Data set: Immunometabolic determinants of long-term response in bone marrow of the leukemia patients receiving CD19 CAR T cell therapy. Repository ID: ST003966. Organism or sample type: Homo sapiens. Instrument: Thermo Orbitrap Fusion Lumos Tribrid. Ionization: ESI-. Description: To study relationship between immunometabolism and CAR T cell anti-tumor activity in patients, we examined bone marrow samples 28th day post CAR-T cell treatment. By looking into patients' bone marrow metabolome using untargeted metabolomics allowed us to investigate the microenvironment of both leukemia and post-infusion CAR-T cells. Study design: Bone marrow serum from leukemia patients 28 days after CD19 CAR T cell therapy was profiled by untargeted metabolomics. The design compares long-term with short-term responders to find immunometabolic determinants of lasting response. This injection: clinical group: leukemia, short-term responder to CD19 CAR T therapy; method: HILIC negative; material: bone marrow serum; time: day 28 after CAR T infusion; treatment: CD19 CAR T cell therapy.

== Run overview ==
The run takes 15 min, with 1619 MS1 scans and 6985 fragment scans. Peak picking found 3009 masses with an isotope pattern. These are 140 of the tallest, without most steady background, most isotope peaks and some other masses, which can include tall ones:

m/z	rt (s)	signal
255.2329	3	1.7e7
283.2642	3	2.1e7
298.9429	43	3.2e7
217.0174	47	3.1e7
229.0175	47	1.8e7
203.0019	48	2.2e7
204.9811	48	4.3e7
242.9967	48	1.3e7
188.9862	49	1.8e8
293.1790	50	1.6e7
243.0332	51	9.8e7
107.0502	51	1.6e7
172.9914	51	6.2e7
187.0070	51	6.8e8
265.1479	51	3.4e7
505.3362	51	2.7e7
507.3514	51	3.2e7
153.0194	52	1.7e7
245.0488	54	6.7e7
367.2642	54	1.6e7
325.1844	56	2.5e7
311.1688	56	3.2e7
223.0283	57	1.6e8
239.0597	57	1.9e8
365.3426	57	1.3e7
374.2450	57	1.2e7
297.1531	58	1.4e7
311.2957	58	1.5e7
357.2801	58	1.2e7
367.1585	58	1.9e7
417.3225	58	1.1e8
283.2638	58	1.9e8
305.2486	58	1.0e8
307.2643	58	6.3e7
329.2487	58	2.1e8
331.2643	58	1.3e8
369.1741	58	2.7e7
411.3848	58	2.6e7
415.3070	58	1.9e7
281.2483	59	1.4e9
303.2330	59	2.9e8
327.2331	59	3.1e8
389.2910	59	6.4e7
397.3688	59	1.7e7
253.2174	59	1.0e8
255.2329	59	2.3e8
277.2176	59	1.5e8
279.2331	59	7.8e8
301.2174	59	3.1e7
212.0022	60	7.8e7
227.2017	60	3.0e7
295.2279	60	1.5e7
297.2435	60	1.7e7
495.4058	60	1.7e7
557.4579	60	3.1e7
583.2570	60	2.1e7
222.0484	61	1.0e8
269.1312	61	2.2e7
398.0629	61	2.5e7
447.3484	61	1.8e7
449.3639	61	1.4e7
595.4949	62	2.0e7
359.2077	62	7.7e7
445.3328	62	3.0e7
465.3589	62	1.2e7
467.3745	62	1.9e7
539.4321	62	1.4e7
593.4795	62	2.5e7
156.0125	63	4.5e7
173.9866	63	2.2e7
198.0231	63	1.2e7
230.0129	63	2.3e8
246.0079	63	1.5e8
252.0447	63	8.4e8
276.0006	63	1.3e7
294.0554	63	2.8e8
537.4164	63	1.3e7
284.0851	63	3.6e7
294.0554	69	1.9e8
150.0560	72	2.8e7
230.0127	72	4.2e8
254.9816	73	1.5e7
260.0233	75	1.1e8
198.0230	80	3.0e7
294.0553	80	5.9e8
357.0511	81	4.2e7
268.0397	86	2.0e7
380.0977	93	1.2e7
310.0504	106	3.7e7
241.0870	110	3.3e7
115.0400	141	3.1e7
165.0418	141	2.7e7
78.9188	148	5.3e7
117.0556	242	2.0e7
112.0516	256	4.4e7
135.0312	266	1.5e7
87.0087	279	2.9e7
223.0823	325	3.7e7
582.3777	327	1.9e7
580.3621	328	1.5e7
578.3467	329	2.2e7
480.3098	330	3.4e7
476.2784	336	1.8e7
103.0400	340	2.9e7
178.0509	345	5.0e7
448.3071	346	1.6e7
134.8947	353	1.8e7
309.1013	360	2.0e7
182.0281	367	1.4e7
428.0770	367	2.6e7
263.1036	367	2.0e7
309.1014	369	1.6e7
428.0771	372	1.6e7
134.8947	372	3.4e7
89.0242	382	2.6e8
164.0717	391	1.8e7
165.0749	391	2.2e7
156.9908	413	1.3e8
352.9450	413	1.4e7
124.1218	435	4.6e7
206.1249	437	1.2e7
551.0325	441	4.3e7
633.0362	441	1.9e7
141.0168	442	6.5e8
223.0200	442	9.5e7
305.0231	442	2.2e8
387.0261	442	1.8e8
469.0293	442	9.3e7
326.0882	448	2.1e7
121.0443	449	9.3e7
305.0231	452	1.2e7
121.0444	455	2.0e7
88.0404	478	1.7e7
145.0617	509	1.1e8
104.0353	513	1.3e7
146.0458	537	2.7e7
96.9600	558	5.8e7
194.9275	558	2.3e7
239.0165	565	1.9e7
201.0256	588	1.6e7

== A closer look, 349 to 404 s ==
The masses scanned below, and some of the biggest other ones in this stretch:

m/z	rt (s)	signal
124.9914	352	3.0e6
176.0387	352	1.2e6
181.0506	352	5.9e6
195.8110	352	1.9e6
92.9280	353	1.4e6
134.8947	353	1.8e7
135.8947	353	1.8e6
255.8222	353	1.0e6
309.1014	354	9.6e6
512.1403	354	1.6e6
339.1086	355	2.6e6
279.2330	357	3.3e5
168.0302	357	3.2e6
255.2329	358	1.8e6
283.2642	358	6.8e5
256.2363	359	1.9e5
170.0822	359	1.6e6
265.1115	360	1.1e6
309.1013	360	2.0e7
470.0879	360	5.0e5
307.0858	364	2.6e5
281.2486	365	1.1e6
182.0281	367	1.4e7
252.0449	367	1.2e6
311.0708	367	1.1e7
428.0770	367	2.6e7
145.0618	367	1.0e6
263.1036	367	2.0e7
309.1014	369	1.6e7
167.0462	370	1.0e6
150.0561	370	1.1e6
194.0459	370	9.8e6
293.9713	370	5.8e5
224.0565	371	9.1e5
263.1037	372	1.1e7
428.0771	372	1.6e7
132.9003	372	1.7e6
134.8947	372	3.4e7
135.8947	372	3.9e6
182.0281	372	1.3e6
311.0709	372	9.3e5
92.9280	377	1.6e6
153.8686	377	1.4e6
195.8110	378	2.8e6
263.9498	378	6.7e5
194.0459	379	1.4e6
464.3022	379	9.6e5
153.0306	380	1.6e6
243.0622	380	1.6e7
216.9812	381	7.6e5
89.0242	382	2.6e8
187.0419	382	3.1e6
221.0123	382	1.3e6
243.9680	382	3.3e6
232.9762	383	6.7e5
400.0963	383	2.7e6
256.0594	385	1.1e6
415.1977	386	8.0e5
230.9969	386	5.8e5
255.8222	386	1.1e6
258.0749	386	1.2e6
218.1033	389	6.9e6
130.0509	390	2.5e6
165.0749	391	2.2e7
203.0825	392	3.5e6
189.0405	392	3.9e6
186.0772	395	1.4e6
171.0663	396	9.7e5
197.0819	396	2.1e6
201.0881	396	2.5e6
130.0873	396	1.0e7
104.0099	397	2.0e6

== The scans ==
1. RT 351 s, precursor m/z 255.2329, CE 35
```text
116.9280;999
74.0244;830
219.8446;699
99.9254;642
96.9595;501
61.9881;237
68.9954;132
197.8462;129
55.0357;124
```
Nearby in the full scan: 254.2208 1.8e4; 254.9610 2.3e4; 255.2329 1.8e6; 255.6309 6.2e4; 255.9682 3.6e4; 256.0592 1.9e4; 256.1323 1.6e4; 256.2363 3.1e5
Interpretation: Best ion formula, uncertain: C16H31O2-. A better scan would help confirm this. Much of the strong signal is not assigned to this ion.

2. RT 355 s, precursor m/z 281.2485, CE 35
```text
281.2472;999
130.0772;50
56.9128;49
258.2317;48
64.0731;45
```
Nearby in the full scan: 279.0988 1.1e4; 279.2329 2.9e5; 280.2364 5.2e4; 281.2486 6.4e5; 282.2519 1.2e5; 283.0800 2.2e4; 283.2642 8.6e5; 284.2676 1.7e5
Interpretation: Ion formula C18H33O2-; adduct and structure open.

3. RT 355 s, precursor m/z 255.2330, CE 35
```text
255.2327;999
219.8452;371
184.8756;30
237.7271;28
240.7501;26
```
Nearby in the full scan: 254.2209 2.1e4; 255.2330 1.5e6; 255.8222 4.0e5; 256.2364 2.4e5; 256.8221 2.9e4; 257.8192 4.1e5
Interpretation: Best ion formula, uncertain: C16H31O2-.

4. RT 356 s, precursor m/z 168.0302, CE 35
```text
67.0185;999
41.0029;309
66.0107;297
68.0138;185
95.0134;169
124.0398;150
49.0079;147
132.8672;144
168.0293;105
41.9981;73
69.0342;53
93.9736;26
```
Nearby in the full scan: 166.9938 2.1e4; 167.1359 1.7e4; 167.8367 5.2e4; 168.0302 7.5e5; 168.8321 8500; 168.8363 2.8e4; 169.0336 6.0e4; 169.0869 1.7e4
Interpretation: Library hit: N-(2-furoyl)glycine; C7H7NO4; [M-H]-; O=C(O)CNC(=O)c1ccco1.
Fragment ions: 41.0029 = C2HO- | 49.0079 = C4H- | 66.0107 = C4H2O-• | 67.0185 = C4H3O- from *c1ccco1 | 68.0138 = C3H2NO- | 69.0342 = C4H5O- (C3HNO3 lost) | 95.0134 = C5H3O2- from *C(=O)c1ccco1 | 124.0398 = C6H6NO2- (CO2 lost) | 168.0293 = C7H6NO4- (precursor)

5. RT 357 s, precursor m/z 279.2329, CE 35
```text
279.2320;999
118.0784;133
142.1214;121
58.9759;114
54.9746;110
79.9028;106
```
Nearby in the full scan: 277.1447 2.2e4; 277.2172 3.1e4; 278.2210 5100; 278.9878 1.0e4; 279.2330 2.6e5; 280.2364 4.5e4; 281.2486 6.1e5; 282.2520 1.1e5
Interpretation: Best ion formula, uncertain: C18H31O2-.

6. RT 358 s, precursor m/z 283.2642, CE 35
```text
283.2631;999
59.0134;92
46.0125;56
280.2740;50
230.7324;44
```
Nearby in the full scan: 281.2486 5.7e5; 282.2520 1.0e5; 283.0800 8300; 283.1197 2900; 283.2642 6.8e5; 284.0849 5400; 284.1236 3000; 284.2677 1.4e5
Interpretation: Ion C18H35O2-, likely [M-H]- of C18H36O2; structure open.

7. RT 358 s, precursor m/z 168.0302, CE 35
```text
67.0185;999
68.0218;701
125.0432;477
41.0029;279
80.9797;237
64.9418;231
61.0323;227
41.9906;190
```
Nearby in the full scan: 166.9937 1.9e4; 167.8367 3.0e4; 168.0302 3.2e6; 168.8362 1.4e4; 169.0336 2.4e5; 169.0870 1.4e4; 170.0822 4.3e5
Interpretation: [M-H]- of C7H7NO4; best candidate, uncertain: N-(2-furoyl)glycine, O=C(O)CNC(=O)c1ccco1. Much of the strong signal is not assigned to this ion.

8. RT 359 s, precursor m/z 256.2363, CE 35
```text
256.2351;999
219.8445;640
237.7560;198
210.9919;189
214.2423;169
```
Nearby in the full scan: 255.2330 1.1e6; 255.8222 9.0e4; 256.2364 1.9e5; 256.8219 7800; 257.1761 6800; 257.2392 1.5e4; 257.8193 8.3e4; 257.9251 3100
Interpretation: Best ion formula, uncertain: C16H31O2-. The selected precursor is its M+1 isotope peak.

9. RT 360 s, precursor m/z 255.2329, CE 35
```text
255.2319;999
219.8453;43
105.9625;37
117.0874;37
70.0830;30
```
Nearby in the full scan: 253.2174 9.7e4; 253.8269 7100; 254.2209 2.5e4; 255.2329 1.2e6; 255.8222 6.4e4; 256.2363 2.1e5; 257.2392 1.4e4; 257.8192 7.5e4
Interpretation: Best ion formula, uncertain: C16H31O2-.

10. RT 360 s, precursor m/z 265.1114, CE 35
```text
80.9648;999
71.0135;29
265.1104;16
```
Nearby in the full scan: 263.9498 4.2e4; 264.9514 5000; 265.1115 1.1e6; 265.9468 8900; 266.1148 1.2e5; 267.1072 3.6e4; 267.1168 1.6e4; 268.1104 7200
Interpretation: Ion formula C11H21O5S-; adduct and structure open. Confidence 0.93.
Fragment ions: 80.9648 = HO3S- | 265.1104 = C11H21O5S- (precursor)

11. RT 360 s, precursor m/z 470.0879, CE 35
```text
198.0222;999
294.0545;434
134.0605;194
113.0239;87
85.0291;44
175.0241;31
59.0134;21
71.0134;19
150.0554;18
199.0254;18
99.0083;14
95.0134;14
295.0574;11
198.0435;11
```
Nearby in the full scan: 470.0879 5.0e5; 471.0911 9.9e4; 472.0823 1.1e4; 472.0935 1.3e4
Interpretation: Ion C18H20N3O10S-, likely [M-H]- of C18H21N3O10S; structure open. Confidence 0.99.
Fragment ions: 85.0291 = C4H5O2- | 113.0239 = C5H5O3- | 134.0605 = C8H8NO- | 198.0222 = C8H8NO3S- | 294.0545 = C12H12N3O4S-
Possible structures for C18H21N3O10S [M-H]- (probability): CC(=O)Nc1ccc(S(=O)(=O)N(c2cc(C)on2)C2OC(C(=O)O)C(O)C(O)C2O)cc1 (in silico): 0.12 | none of these: 0.88

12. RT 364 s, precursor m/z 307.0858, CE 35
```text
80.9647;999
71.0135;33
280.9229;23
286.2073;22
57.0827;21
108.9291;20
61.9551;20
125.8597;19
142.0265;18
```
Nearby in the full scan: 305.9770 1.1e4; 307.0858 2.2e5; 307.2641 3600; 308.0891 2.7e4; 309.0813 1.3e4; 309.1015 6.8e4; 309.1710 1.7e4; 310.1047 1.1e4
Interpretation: Best ion formula, uncertain: C12H19O7S-. Confidence 0.74.
Fragment ions: 80.9647 = HO3S-

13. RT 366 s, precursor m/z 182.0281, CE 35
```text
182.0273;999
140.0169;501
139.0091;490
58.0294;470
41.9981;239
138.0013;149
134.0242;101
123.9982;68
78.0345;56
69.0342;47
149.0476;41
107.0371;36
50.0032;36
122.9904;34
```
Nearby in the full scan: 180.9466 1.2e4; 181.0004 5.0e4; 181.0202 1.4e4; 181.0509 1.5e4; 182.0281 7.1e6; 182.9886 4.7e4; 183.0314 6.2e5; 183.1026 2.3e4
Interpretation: Ion formula C8H8NO2S-; adduct and structure open. May be an in-source fragment. Confidence 1.00.
Fragment ions: 41.9981 = CNO- | 50.0032 = C3N- | 58.0294 = C2H4NO- | 69.0342 = C4H5O- | 78.0345 = C5H4N- | 123.9982 = C6H4OS-• | 134.0242 = C7H4NO2- (CH4S lost) | 138.0013 = C6H4NOS- (C2H4O lost) | 139.0091 = C6H5NOS-• | 140.0169 = C6H6NOS- (C2H2O lost) | 182.0273 = C8H8NO2S- (precursor)

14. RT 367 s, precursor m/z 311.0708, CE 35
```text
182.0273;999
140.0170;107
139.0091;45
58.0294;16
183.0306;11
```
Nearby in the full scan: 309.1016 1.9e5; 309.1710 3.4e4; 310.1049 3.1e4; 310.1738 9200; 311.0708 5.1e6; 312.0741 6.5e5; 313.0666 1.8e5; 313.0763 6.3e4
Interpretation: Likely Acetaminophen mercapturate, CC(=O)Nc1ccc(O)c(SCC(NC(C)=O)C(=O)O)c1 (C13H16N2O5S, [M-H]-). Confidence 0.70.
Fragment ions: 140.0170 = C6H6NOS- | 182.0273 = C8H8NO2S- from *Sc1cc(NC(C)=O)ccc1O
Possible structures for C13H16N2O5S [M-H]- (probability): Acetaminophen mercapturate, CC(=O)Nc1ccc(O)c(SCC(NC(C)=O)C(=O)O)c1: 0.70 | none of these: 0.30

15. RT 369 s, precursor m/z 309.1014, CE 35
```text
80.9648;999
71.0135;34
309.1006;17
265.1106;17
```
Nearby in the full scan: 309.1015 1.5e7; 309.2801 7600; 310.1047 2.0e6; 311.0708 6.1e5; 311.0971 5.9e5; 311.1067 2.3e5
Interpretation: Ion C12H21O7S-, likely [M-H]- of C12H22O7S; structure open. Confidence 1.00.
Fragment ions: 80.9648 = HO3S- | 309.1006 = C12H21O7S- (precursor)

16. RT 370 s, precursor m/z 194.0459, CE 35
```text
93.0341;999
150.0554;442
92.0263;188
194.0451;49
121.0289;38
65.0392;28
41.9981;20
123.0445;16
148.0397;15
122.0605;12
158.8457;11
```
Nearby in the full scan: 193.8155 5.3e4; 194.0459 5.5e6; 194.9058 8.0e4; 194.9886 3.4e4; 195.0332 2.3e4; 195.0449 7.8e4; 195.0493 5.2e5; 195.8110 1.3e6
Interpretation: Neutral formula C9H9NO4 ([M-H]-); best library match m-Hydroxyhippuric acid, SMILES O=C(O)CNC(=O)c1cccc(O)c1. The spectrum does not separate it from Salicyluric acid (O=C(O)CNC(=O)c1ccccc1O).
Fragment ions: 41.9981 = CNO- | 65.0392 = C5H5- | 92.0263 = C6H4O-• | 93.0341 = C6H5O- | 121.0289 = C7H5O2- (C2H3NO2 lost) | 123.0445 = C7H7O2- (C2HNO2 lost) | 148.0397 = C8H6NO2- (CH2O2 lost) | 150.0554 = C8H8NO2- (CO2 lost) | 194.0451 = C9H8NO4- (precursor)

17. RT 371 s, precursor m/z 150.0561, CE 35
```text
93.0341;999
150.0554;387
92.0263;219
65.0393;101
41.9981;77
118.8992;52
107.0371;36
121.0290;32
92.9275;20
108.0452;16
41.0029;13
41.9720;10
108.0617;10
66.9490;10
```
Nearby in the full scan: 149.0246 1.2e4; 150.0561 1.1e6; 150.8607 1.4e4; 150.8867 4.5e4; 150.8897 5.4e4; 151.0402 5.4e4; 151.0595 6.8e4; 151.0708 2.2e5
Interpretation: Best ion formula, uncertain: C8H8NO2-. May be an in-source fragment. Confidence 0.81.
Fragment ions: 41.9981 = CNO- | 65.0393 = C5H5- (C3H3NO2 lost) | 92.0263 = C6H4O-• | 93.0341 = C6H5O- (C2H3NO lost) | 150.0554 = C8H8NO2- (precursor)

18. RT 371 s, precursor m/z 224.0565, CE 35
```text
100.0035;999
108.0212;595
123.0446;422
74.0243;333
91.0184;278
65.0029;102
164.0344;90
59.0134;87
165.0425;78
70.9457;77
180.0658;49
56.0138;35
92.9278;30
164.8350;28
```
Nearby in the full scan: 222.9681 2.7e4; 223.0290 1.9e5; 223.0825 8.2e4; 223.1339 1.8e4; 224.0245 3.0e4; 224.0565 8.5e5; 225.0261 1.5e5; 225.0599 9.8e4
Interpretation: Ion formula C10H10NO5-; adduct and structure open. Confidence 1.00.
Fragment ions: 59.0134 = C2H3O2- | 65.0029 = C4HO- | 74.0243 = C2H4NO2- | 100.0035 = C3H2NO3- | 108.0212 = C6H4O2-• | 123.0446 = C7H7O2- | 164.0344 = C8H6NO3- (C2H4O2 lost) | 180.0658 = C9H10NO3- (CO2 lost)

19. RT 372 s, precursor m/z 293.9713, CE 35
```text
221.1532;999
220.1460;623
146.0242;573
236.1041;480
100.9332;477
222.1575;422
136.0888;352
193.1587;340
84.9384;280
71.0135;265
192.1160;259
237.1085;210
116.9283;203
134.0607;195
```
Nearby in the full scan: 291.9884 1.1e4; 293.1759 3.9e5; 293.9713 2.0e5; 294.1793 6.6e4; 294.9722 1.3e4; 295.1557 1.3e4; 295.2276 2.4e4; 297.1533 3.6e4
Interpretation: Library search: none. Formula: undetermined. By mass alone: 71.0135 C3H3O2-.

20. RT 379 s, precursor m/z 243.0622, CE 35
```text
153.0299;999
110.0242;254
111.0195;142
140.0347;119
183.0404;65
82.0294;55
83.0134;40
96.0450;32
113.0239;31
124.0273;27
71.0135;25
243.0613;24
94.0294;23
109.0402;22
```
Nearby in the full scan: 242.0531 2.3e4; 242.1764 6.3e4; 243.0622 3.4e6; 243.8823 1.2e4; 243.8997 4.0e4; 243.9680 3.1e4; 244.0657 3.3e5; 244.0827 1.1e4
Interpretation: [M-H]-, C9H12N2O6, c1(C2OC(CO)C(O)C2O)c[nH]c(=O)[nH]c1=O, Pseudouridine [level 2].
Fragment ions: 71.0135 = C3H3O2- | 82.0294 = C4H4NO- | 83.0134 = C4H3O2- | 96.0450 = C5H6NO- | 109.0402 = C5H5N2O- | 110.0242 = C5H4NO2- | 111.0195 = C4H3N2O2- from *c1c[nH]c(=O)[nH]c1=O | 140.0347 = C6H6NO3- | 153.0299 = C6H5N2O3- (C3H6O3 lost) | 183.0404 = C7H7N2O4- (C2H4O2 lost) | 243.0613 = C9H11N2O6- (precursor)

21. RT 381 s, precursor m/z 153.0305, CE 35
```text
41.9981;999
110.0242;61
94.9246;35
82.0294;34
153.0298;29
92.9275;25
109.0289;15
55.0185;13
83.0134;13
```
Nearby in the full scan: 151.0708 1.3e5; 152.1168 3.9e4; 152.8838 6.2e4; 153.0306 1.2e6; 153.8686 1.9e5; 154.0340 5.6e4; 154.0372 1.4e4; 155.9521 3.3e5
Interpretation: Elutes with scan 20, which has this ion among its fragments, so it may be a piece formed before the scan. From this scan alone: Ion formula C6H5N2O3-; adduct and structure open. Confidence 0.99.
Fragment ions: 41.9981 = CNO- | 110.0242 = C5H4NO2- (HNCO lost) | 153.0298 = C6H5N2O3- (precursor)

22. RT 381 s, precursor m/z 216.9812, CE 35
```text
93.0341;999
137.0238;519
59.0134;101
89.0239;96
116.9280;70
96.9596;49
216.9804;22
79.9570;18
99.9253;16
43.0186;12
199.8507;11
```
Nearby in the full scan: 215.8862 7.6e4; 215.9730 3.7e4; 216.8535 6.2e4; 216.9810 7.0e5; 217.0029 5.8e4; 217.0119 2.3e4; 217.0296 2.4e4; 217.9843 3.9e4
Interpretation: Ion C7H5O6S-, likely [M-H]- of C7H6O6S; structure open. Confidence 0.99.
Fragment ions: 93.0341 = C6H5O- | 96.9596 = HO4S- | 137.0238 = C7H5O3- (SO3 lost) | 216.9804 = C7H5O6S- (precursor)

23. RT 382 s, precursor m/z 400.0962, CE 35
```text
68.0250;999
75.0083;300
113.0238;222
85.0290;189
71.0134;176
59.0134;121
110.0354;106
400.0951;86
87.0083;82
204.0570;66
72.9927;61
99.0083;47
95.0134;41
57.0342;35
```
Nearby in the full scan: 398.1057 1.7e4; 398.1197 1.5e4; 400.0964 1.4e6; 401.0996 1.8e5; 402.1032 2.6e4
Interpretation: Ion C16H16F2N3O7-, likely [M-H]- of C16H17F2N3O7; structure open. Confidence 0.91.
Fragment ions: 59.0134 = C2H3O2- | 71.0134 = C3H3O2- | 72.9927 = C2HO3- | 75.0083 = C2H3O3- | 85.0290 = C4H5O2- | 87.0083 = C3H3O3- | 95.0134 = C5H3O2- | 99.0083 = C4H3O3- | 110.0354 = C4H4N3O- | 113.0238 = C5H5O3- | 400.0951 = C16H16F2N3O7- (precursor)
Possible structures for C16H17F2N3O7 [M-H]- (probability): O=C(O)C1OC(OC(Cn2cncn2)c2ccc(F)cc2F)C(O)C(O)C1O (in silico): 0.22 | none of these: 0.78

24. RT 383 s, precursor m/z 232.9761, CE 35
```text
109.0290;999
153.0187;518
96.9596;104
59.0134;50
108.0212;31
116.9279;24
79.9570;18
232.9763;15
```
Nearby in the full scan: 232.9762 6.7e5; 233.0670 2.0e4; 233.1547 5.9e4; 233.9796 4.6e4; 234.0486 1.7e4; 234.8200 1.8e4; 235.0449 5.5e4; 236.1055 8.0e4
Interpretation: Ion formula C7H5O7S-; adduct and structure open. Confidence 0.96. Likely class: Organic sulfuric acids and derivatives.
Fragment ions: 96.9596 = HO4S- | 109.0290 = C6H5O2- | 153.0187 = C7H5O4- (SO3 lost) | 232.9763 = C7H5O7S- (precursor)

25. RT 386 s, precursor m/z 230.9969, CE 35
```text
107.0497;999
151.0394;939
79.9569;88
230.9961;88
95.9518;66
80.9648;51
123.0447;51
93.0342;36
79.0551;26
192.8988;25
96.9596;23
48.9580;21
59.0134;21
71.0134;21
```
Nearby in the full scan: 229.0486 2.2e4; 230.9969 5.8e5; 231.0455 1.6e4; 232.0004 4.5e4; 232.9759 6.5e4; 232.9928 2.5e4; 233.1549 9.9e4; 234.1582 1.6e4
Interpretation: Ion C8H7O6S-, likely [M-H]- of C8H8O6S; structure open. Confidence 0.88.
Fragment ions: 80.9648 = HO3S- | 107.0497 = C7H7O- | 123.0447 = C7H7O2- | 151.0394 = C8H7O3- (SO3 lost) | 230.9961 = C8H7O6S- (precursor)
Possible structures for C8H8O6S [M-H]- (probability): 2-[4-(sulfooxy)phenyl]acetic acid, O=C(O)Cc1ccc(OS(=O)(=O)O)cc1: 0.50 | none of these: 0.50

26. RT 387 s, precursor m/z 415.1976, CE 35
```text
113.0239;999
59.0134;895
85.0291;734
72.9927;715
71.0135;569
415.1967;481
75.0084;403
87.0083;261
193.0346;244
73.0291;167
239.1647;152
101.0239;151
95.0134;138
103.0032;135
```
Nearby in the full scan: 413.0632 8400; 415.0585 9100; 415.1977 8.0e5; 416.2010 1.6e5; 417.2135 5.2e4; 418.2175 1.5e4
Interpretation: Ion C20H31O9-, likely [M-H]- of C20H32O9; structure open. Confidence 0.97.
Fragment ions: 59.0134 = C2H3O2- | 71.0135 = C3H3O2- | 72.9927 = C2HO3- | 73.0291 = C3H5O2- | 75.0084 = C2H3O3- | 85.0291 = C4H5O2- | 87.0083 = C3H3O3- | 95.0134 = C5H3O2- | 101.0239 = C4H5O3- | 103.0032 = C3H3O4- | 113.0239 = C5H5O3- | 193.0346 = C6H9O7- | 239.1647 = C14H23O3- | 415.1967 = C20H31O9- (precursor)

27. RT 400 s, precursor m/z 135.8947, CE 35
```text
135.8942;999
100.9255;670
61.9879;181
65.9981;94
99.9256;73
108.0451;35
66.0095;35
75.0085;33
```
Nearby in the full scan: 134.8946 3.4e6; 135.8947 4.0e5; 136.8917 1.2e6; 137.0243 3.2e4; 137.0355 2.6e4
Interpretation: Reads as inorganic or metal-containing ion. Confidence 0.80.

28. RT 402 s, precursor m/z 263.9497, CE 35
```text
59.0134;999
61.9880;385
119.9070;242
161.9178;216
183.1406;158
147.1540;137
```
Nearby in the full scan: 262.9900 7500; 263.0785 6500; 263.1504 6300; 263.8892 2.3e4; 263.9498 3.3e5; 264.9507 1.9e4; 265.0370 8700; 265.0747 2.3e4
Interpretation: Reads as inorganic or metal-containing ion. A better scan would help confirm this. Confidence 0.78.

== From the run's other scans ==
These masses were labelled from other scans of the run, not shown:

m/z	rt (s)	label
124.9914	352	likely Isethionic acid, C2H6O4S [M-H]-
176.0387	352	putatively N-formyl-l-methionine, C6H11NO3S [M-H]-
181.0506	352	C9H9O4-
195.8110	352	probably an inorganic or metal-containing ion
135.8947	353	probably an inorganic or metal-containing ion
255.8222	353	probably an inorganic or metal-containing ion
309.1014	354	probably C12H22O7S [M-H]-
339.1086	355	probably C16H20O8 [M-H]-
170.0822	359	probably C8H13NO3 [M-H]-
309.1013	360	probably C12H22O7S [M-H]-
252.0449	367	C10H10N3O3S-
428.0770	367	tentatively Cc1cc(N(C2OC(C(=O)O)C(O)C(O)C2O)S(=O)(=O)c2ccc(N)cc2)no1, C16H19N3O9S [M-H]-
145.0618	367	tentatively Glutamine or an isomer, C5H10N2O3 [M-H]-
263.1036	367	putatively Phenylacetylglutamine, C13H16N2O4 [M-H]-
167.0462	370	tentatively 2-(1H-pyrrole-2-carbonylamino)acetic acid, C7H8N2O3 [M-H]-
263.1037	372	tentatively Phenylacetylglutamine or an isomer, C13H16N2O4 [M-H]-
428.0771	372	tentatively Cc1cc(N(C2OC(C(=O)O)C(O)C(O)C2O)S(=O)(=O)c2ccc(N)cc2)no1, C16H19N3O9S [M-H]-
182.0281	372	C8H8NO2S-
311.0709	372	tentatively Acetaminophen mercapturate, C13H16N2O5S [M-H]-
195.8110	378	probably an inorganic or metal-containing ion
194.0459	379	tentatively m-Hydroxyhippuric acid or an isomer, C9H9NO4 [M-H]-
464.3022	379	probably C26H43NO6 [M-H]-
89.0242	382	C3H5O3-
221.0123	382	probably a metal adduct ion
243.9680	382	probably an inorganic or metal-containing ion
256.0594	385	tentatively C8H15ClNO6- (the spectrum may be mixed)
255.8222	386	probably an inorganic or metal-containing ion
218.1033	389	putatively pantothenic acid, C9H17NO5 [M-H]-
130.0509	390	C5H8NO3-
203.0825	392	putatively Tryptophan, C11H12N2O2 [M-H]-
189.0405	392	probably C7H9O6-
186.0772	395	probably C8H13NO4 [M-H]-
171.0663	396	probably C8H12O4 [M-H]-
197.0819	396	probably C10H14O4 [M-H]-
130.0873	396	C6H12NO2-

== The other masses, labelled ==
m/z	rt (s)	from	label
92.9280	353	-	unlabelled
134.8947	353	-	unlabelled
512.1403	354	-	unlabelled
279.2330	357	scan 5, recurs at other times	tentatively C18H31O2- (perhaps background, or a peak's tail)
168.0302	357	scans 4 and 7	putatively N-(2-furoyl)glycine, C7H7NO4 [M-H]-
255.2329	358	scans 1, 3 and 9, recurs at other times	tentatively C16H31O2- (the spectrum may be mixed) (perhaps background, or a peak's tail)
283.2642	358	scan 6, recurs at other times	probably C18H36O2 [M-H]- (perhaps background, or a peak's tail)
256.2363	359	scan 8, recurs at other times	perhaps an isotope peak of C16H31O2- (perhaps background, or a peak's tail)
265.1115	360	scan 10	C11H21O5S-
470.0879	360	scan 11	probably C18H21N3O10S [M-H]-
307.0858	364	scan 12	tentatively C12H19O7S-
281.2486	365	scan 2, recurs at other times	probably C18H33O2- (perhaps background, or a peak's tail)
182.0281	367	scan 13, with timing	C8H8NO2S-, probably an in-source fragment of the molecule that gives 311.0708 (likely Acetaminophen mercapturate)
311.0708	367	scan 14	likely Acetaminophen mercapturate, C13H16N2O5S [M-H]-
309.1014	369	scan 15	probably C12H22O7S [M-H]-
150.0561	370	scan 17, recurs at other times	tentatively C8H8NO2- (perhaps background, or a peak's tail)
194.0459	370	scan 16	putatively m-Hydroxyhippuric acid or an isomer, C9H9NO4 [M-H]-
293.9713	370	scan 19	unlabelled
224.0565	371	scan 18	C10H10NO5-
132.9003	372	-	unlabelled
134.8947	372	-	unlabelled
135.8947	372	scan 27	probably an inorganic or metal-containing ion
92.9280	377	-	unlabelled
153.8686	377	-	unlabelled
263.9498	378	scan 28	probably an inorganic or metal-containing ion
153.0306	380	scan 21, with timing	C6H5N2O3-, probably an in-source fragment of the molecule that gives 243.0622 (putatively Pseudouridine)
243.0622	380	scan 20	putatively Pseudouridine, C9H12N2O6 [M-H]-
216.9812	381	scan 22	probably C7H6O6S [M-H]-
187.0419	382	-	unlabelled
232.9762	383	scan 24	C7H5O7S-
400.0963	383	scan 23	probably C16H17F2N3O7 [M-H]-
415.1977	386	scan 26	probably C20H32O9 [M-H]-
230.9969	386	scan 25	probably C8H8O6S [M-H]-
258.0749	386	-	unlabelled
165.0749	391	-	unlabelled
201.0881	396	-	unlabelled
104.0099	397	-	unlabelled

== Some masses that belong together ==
- At 367 s, 2 masses probably come from one molecule, likely Acetaminophen mercapturate (C13H16N2O5S): 311.0708 [M-H]- and 182.0281 fragment.
- At 380 s, 2 masses probably come from one molecule, putatively Pseudouridine (C9H12N2O6): 243.0622 [M-H]- and 153.0306 fragment.